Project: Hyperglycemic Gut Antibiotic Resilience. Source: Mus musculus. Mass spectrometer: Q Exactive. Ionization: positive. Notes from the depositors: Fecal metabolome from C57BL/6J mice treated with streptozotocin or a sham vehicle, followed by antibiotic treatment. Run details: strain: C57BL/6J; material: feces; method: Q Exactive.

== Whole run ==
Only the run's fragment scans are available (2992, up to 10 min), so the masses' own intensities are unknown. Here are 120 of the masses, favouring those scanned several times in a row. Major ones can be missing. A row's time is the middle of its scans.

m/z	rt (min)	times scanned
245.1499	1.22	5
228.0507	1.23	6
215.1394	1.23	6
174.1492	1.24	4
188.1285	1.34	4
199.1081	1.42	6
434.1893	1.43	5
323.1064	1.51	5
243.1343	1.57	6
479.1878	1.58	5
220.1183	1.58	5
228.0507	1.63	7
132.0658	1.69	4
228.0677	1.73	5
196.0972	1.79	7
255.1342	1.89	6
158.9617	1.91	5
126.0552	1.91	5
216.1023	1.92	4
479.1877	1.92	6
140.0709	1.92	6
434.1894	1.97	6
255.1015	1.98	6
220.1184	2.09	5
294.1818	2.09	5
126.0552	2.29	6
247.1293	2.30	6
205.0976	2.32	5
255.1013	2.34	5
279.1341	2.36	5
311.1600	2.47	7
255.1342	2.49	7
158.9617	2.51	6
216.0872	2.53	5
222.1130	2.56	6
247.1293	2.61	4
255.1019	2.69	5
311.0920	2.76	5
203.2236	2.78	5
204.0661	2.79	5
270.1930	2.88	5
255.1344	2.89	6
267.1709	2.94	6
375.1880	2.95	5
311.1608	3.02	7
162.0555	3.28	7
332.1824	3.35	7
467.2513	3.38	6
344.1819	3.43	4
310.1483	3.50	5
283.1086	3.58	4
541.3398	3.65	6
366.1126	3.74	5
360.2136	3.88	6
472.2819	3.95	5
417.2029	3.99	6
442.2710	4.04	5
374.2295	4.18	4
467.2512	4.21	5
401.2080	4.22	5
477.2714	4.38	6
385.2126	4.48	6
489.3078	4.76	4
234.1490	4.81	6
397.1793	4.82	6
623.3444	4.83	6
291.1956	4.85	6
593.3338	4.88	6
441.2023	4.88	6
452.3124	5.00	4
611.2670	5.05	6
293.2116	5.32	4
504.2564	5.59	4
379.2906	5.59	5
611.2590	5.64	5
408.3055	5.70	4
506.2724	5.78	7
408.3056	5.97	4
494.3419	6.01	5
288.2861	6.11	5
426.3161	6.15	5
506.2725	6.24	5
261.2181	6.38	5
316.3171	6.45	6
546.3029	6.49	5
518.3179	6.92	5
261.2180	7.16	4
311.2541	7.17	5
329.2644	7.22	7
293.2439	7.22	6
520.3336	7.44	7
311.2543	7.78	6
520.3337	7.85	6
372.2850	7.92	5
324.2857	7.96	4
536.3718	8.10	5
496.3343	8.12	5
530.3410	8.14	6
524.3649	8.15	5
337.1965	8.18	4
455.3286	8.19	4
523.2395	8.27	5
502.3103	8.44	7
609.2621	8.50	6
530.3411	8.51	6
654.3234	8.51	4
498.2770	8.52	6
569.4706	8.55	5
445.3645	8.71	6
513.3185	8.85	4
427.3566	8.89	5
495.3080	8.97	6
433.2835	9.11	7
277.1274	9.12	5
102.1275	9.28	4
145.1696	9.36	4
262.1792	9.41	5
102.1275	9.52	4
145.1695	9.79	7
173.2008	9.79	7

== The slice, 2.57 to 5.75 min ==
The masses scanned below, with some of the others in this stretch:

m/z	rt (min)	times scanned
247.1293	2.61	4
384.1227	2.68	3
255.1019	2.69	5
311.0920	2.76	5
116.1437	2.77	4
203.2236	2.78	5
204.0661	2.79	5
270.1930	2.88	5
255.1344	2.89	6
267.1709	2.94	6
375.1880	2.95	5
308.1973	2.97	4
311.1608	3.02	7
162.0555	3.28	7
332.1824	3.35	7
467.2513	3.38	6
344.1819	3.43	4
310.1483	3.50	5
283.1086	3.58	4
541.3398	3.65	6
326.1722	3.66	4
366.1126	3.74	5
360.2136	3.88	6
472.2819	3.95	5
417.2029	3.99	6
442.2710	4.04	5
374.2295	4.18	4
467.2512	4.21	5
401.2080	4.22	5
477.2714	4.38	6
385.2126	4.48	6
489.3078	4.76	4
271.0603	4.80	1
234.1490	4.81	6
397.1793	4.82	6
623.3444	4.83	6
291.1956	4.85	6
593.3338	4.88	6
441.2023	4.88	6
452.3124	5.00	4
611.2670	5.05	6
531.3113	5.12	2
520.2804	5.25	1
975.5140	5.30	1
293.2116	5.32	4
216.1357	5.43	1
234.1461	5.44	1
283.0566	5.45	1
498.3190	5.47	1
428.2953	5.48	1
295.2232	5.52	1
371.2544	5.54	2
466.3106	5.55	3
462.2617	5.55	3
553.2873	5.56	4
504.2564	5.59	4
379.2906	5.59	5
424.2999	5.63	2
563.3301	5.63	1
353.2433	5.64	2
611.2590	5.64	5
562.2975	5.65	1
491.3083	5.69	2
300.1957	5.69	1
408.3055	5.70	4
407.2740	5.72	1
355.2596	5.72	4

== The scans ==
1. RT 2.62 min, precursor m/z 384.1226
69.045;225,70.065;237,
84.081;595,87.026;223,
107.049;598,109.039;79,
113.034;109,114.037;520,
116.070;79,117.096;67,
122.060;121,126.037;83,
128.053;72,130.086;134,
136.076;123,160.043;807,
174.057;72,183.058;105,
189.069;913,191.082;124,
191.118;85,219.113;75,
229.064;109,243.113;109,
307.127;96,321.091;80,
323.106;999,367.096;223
C16H22N3O6S+; most likely C16H21N3O6S as [M+H]+. No structure assigned. Class: Carboxylic acids and derivatives.
Candidates for C16H21N3O6S [M+H]+, with the chance of each: amoxicilloic acid, CC1(C)SC(C(NC(=O)C(N)c2ccc(O)cc2)C(=O)O)NC1C(=O)O (0.50) | CC(C)(S)C(N=CC(NC(=O)C(N)c1ccc(O)cc1)C(=O)O)C(=O)O (0.04) | other (0.46)
Assigned peaks: 69.045 C3H5N2+ | 70.065 C4H8N+ | 84.081 C5H10N+ | 87.026 C4H7S+ | 107.049 C7H7O+ | 109.039 C5H5N2O+ | 113.034 C4H5N2O2+ | 114.037 C5H8NS+ | 116.070 C5H10NO2+ | 122.060 C7H8NO+ | 126.037 C6H8NS+ | 128.053 C6H10NS+ | 130.086 C6H12NO2+ | 136.076 C8H10NO+ | 160.043 C6H10NO2S+ | 183.058 C8H11N2OS+ | 191.082 C10H11N2O2+ (loss of C6H11NO4S) | 191.118 C11H15N2O+ (loss of C5H7NO5S) | 219.113 C12H15N2O2+ (loss of C4H7NO4S) | 229.064 C9H13N2O3S+ (loss of C7H9NO3) | 243.113 C14H15N2O2+ (loss of C2H7NO4S) | 321.091 C15H17N2O4S+ (loss of CH5NO2) | 323.106 C15H19N2O4S+ (loss of CH3NO2) | 367.096 C16H19N2O6S+ (loss of NH3)

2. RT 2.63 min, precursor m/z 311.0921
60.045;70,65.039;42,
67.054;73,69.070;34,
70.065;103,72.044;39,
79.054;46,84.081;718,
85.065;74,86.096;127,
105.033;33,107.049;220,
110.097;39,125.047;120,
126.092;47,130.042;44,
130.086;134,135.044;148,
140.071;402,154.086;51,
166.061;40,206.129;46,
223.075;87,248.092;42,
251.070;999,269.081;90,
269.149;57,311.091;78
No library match. No confident formula. Neutral losses: C2H4O2 to 251.070. By mass alone: 140.071 C7H10NO2+, 130.086 C6H12NO2+, 107.049 C7H7O+, 86.096 C5H12N+, 85.065 C5H9O+, 84.081 C5H10N+, 70.065 C4H8N+, 67.054 C5H7+, 60.045 C2H6NO+. Possible markers: 84.081 (lysine or pipecolate immonium).

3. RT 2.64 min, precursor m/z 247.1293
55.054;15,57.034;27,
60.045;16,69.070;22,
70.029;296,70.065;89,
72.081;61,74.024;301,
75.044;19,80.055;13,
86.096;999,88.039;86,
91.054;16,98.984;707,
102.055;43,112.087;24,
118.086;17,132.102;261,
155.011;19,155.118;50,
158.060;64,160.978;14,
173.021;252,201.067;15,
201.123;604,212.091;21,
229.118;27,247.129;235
C10H19N2O5+; most likely C10H18N2O5 as [M+H]+. No structure assigned. A better scan would help confirm this.
Candidates for C10H18N2O5 [M+H]+, with the chance of each: Asp-Ile, CCC(C)C(NC(=O)C(N)CC(=O)O)C(=O)O (0.08) | beta-Aspartylleucine, CC(C)CC(NC(=O)CC(N)C(=O)O)C(=O)O (0.06) | aspartylleucine, CC(C)CC(NC(=O)C(N)CC(=O)O)C(=O)O (0.06) | beta-Asp-Ile, CCC(C)C(NC(=O)CC(N)C(=O)O)C(=O)O (0.06) | Leu-Asp, CC(C)CC(N)C(=O)NC(CC(=O)O)C(=O)O (0.06) | other (0.68)
Assigned peaks: 70.029 C3H4NO+ (loss of C7H15NO4) | 70.065 C4H8N+ (loss of C6H11NO5) | 72.081 C4H10N+ (loss of C6H9NO5) | 74.024 C2H4NO2+ (loss of C8H15NO3) | 86.096 C5H12N+ (loss of C5H7NO5) | 88.039 C3H6NO2+ (loss of C7H13NO3) | 102.055 C4H8NO2+ (loss of C6H11NO3) | 132.102 C6H14NO2+ (loss of C4H5NO3) | 155.118 C8H15N2O+ (loss of C2H4O4) | 158.060 C10H8NO+ | 201.123 C9H17N2O3+ (loss of CH2O2) | 247.129 C10H19N2O5+ precursor

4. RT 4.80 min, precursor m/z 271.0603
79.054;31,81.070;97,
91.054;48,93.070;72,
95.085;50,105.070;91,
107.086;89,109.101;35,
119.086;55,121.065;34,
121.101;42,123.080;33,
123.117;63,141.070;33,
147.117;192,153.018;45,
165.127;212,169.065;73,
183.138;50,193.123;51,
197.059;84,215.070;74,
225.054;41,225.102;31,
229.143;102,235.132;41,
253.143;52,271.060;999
The ion is C15H11O5+.

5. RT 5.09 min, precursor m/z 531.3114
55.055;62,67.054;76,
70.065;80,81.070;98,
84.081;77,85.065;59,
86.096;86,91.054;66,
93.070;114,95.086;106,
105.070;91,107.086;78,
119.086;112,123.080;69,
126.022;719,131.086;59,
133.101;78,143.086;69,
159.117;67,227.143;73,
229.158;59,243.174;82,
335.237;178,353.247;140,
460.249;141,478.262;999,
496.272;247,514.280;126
C26H47N2O7S+; most likely C26H43NO7S as [M+NH4]+. No structure assigned. Class: Steroids and steroid derivatives.
Candidates for C26H43NO7S [M+NH4]+, with the chance of each: 7-oxo-taurodeoxycholate, CC(CCC(=O)NCCS(=O)(=O)O)C1CCC2C3C(=O)CC4CC(O)CCC4(C)C3CC(O)C12C (0.13) | other (0.87)
Assigned peaks: 55.055 C4H7+ | 67.054 C5H7+ | 70.065 C4H8N+ | 81.070 C6H9+ | 84.081 C5H10N+ | 85.065 C5H9O+ | 86.096 C5H12N+ | 91.054 C7H7+ | 93.070 C7H9+ | 95.086 C7H11+ | 105.070 C8H9+ | 107.086 C8H11+ | 119.086 C9H11+ | 123.080 C8H11O+ | 126.022 C2H8NO3S+ | 131.086 C10H11+ | 133.101 C10H13+ | 143.086 C11H11+ | 159.117 C12H15+ | 227.143 C16H19O+ | 229.158 C16H21O+ | 243.174 C17H23O+ | 460.249 C23H40O7S+• | 478.262 C26H40NO5S+ (loss of 2 H2O + NH3) | 496.272 C26H42NO6S+ (loss of H2O + NH3)

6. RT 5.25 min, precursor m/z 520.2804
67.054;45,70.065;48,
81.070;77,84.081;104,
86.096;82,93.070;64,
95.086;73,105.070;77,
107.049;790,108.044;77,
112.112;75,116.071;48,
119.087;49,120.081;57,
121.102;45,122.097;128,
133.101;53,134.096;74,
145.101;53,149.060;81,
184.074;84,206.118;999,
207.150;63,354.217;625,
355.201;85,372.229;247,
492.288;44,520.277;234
C30H38N3O5+; most likely C30H37N3O5 as [M+H]+. No structure assigned.
Assigned peaks: 67.054 C5H7+ | 70.065 C4H8N+ | 81.070 C6H9+ | 84.081 C5H10N+ | 86.096 C5H12N+ | 93.070 C7H9+ | 95.086 C7H11+ | 105.070 C8H9+ | 107.049 C7H7O+ | 108.044 C6H6NO+ | 112.112 C7H14N+ | 116.071 C5H10NO2+ | 119.087 C9H11+ | 120.081 C8H10N+ | 121.102 C9H13+ | 122.097 C8H12N+ | 133.101 C10H13+ | 134.096 C9H12N+ | 145.101 C11H13+ | 149.060 C9H9O2+ | 206.118 C12H16NO2+ | 207.150 C12H19N2O+ | 354.217 C21H28N3O2+ (loss of C9H10O3) | 355.201 C21H27N2O3+ (loss of C9H11NO2) | 372.229 C21H30N3O3+ (loss of C9H8O2) | 492.288 C29H38N3O4+ (loss of CO) | 520.277 C30H38N3O5+ precursor

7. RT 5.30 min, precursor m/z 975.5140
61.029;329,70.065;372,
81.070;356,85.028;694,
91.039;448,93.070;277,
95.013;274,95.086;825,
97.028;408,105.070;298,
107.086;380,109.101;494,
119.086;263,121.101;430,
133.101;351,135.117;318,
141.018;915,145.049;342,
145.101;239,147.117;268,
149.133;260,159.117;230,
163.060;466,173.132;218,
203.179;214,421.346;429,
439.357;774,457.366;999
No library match. No confident formula. By mass alone: 173.132 C13H17+, 159.117 C12H15+, 149.133 C11H17+, 147.117 C11H15+, 145.101 C11H13+, 135.117 C10H15+, 133.101 C10H13+, 121.101 C9H13+, 119.086 C9H11+, 109.101 C8H13+, 107.086 C8H11+, 105.070 C8H9+, 97.028 C5H5O2+, 95.086 C7H11+, 95.013 C5H3O2+, 93.070 C7H9+, 91.039 C3H7O3+, 85.028 C4H5O2+, 81.070 C6H9+, 70.065 C4H8N+, 61.029 C2H5O2+. Possible markers: 70.065 (proline immonium).

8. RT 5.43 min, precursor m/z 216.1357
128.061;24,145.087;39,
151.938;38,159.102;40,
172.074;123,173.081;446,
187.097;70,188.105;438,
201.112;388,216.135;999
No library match. No confident formula. Neutral losses: C2H4 to 188.105. By mass alone: 159.102 C8H15O3+.

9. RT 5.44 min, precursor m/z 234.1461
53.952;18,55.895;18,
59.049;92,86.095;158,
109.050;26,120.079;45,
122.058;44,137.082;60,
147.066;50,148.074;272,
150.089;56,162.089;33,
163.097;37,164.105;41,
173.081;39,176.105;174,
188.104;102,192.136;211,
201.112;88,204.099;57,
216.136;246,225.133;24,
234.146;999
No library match. No confident formula. Neutral losses: H2O to 216.136, C2H2O to 192.136, C2H6O to 188.104. By mass alone: 59.049 C3H7O+.

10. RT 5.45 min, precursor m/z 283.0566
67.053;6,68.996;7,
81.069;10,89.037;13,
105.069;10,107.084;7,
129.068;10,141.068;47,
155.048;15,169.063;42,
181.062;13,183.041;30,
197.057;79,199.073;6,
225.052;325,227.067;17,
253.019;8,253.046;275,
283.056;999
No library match. Tentative formulas, best first: C9H16O8P+, score 0.13; C14H12NaO5+, score 0.09. Neutral losses: CH2O to 253.046, C3H2O3 to 197.057.

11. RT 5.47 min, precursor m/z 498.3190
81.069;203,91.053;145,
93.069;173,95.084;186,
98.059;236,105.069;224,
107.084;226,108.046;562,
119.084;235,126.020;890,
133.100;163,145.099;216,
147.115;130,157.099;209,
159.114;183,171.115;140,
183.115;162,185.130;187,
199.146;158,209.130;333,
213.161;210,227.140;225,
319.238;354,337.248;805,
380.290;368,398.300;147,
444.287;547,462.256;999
Best ion formula, uncertain: C23H49NO8P+. Another ion of the same compound would help confirm this.

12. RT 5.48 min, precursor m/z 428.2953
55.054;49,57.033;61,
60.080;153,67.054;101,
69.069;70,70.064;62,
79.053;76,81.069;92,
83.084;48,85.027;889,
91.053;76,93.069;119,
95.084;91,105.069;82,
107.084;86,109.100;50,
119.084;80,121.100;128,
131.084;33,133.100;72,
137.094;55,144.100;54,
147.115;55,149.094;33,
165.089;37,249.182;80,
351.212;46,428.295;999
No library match. No confident formula. By mass alone: 70.064 C4H8N+, 67.054 C5H7+, 60.080 C3H10N+, 57.033 C3H5O+, 55.054 C4H7+.

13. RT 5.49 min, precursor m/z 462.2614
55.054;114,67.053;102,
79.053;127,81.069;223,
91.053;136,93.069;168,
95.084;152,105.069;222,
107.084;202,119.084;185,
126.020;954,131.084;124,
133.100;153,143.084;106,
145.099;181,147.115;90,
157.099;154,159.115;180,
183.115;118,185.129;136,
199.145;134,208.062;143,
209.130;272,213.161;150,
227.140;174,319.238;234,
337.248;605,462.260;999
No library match. Tentative formulas, best first: C20H42NNaO7P+, score 0.20. By mass alone: 67.053 C5H7+, 55.054 C4H7+.

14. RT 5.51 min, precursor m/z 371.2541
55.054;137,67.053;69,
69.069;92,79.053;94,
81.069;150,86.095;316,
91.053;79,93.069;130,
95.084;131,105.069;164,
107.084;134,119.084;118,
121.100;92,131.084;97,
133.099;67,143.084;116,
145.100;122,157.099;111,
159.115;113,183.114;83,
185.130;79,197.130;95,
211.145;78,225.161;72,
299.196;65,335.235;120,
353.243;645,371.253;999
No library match. No confident formula. Neutral losses: H2O to 353.243. By mass alone: 67.053 C5H7+, 55.054 C4H7+.

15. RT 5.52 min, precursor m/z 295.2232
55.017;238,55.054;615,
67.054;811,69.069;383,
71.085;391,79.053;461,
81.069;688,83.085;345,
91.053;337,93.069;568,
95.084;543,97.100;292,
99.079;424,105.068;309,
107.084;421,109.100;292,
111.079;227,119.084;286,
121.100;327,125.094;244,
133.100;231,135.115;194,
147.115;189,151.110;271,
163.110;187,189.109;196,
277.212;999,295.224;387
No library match. No confident formula. Neutral losses: H2O to 277.212. By mass alone: 69.069 C5H9+, 67.054 C5H7+, 55.054 C4H7+, 55.017 C3H3O+.

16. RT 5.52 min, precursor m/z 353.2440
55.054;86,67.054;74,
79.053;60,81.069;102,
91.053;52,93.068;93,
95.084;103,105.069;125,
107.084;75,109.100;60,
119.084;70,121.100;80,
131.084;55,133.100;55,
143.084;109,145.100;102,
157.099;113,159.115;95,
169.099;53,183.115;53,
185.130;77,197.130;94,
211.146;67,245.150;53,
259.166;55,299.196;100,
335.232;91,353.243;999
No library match. No confident formula. Neutral losses: H2O to 335.232. By mass alone: 67.054 C5H7+, 55.054 C4H7+.

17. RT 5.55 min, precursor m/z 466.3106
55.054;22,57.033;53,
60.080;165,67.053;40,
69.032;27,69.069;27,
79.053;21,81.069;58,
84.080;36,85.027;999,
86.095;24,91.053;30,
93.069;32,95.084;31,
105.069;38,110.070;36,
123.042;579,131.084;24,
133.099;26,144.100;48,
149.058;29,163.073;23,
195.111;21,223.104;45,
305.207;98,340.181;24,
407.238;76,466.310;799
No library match. No confident formula. By mass alone: 60.080 C3H10N+, 57.033 C3H5O+.

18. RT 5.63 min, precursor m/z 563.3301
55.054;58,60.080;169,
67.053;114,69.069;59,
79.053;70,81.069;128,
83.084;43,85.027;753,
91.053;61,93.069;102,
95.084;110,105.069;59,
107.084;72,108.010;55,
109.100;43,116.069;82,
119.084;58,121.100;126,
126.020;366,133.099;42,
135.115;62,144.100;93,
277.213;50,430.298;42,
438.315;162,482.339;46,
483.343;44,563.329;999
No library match. No confident formula. By mass alone: 69.069 C5H9+, 67.053 C5H7+, 60.080 C3H10N+, 55.054 C4H7+.

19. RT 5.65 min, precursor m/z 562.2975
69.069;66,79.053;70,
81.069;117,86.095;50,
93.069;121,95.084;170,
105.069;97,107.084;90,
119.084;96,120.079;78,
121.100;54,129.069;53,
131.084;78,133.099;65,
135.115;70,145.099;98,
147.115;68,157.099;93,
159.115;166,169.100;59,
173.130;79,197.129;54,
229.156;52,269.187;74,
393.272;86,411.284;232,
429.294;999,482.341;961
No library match. No confident formula. Neutral losses: SO3 to 482.341. By mass alone: 129.069 C10H9+.

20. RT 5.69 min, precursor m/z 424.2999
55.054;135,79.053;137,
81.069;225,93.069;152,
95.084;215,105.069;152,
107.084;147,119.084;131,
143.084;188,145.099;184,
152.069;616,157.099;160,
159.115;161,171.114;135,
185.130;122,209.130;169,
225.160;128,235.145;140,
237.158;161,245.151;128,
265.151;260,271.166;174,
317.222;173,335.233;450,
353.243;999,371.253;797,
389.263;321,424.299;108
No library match. No confident formula. Neutral losses: H2O + NH3 to 389.263. By mass alone: 55.054 C4H7+.

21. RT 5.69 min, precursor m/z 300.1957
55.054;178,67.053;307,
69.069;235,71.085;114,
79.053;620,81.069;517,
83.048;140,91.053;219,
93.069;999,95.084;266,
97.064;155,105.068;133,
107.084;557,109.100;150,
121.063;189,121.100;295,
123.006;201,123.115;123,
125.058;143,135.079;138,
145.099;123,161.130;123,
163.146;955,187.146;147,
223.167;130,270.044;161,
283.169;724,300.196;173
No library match. No confident formula. Neutral losses: NH3 to 283.169. By mass alone: 71.085 C5H11+, 67.053 C5H7+, 55.054 C4H7+.

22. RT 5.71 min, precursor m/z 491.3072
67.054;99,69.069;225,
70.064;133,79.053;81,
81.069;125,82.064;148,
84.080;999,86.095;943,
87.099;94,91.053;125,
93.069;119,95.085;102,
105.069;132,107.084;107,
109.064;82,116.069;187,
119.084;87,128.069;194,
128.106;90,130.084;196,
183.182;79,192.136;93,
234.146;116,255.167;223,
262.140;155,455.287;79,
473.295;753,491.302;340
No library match. No confident formula. Neutral losses: H2O to 473.295. By mass alone: 69.069 C5H9+, 67.054 C5H7+.

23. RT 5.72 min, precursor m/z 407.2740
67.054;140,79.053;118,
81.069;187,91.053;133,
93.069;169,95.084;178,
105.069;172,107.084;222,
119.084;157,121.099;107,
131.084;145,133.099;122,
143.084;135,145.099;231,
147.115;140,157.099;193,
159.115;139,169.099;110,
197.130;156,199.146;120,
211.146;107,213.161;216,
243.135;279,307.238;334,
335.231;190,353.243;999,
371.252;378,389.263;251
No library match. No confident formula. Neutral losses: H2O to 389.263, 2 H2O to 371.252, 3 H2O to 353.243. By mass alone: 81.069 C6H9+, 67.054 C5H7+.

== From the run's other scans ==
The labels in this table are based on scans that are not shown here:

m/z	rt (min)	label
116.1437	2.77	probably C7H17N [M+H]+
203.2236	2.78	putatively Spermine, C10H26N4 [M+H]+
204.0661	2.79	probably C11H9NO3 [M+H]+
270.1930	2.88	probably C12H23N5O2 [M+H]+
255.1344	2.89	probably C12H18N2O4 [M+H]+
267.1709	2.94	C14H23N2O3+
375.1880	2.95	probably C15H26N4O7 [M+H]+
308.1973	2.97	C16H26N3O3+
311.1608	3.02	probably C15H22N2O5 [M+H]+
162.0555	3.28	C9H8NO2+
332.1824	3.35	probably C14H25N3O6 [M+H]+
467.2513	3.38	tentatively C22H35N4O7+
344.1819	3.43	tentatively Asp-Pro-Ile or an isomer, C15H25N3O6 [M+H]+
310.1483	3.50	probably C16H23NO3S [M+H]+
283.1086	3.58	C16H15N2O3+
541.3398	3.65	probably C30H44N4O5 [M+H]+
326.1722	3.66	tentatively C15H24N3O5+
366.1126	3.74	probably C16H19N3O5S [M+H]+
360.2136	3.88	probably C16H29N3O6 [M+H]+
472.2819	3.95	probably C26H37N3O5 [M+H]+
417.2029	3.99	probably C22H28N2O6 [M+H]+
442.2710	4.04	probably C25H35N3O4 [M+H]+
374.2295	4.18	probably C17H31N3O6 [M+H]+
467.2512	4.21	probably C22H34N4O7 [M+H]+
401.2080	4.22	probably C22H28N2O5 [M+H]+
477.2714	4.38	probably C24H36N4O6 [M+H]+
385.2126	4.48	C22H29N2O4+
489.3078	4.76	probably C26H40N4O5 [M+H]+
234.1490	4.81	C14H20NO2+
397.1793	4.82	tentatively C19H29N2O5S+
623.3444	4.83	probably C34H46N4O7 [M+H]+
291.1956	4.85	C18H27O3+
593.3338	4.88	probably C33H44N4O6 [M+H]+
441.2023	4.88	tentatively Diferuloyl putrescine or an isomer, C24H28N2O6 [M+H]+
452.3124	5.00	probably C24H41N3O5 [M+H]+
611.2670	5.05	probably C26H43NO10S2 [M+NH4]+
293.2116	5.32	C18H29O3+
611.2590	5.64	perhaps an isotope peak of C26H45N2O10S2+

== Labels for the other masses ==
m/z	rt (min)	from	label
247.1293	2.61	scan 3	probably C10H18N2O5 [M+H]+
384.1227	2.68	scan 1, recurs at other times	probably C16H21N3O6S [M+H]+ (perhaps background, or a peak's tail)
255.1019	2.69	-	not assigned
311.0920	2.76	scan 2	not assigned
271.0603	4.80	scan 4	probably C15H11O5+
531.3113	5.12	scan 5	probably C26H43NO7S [M+NH4]+
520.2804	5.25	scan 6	probably C30H37N3O5 [M+H]+
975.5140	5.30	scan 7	not assigned
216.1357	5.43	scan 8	not assigned
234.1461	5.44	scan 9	not assigned
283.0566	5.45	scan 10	not assigned
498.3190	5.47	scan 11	tentatively C23H49NO8P+
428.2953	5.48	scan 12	not assigned
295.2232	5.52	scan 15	not assigned
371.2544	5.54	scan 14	not assigned
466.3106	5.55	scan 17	not assigned
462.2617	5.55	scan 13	not assigned
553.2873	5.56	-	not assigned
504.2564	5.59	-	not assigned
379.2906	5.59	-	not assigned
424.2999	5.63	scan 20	not assigned
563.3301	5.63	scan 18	not assigned
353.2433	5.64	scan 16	not assigned
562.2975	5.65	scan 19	not assigned
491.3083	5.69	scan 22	not assigned
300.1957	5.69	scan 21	not assigned
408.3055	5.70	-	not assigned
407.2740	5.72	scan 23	not assigned
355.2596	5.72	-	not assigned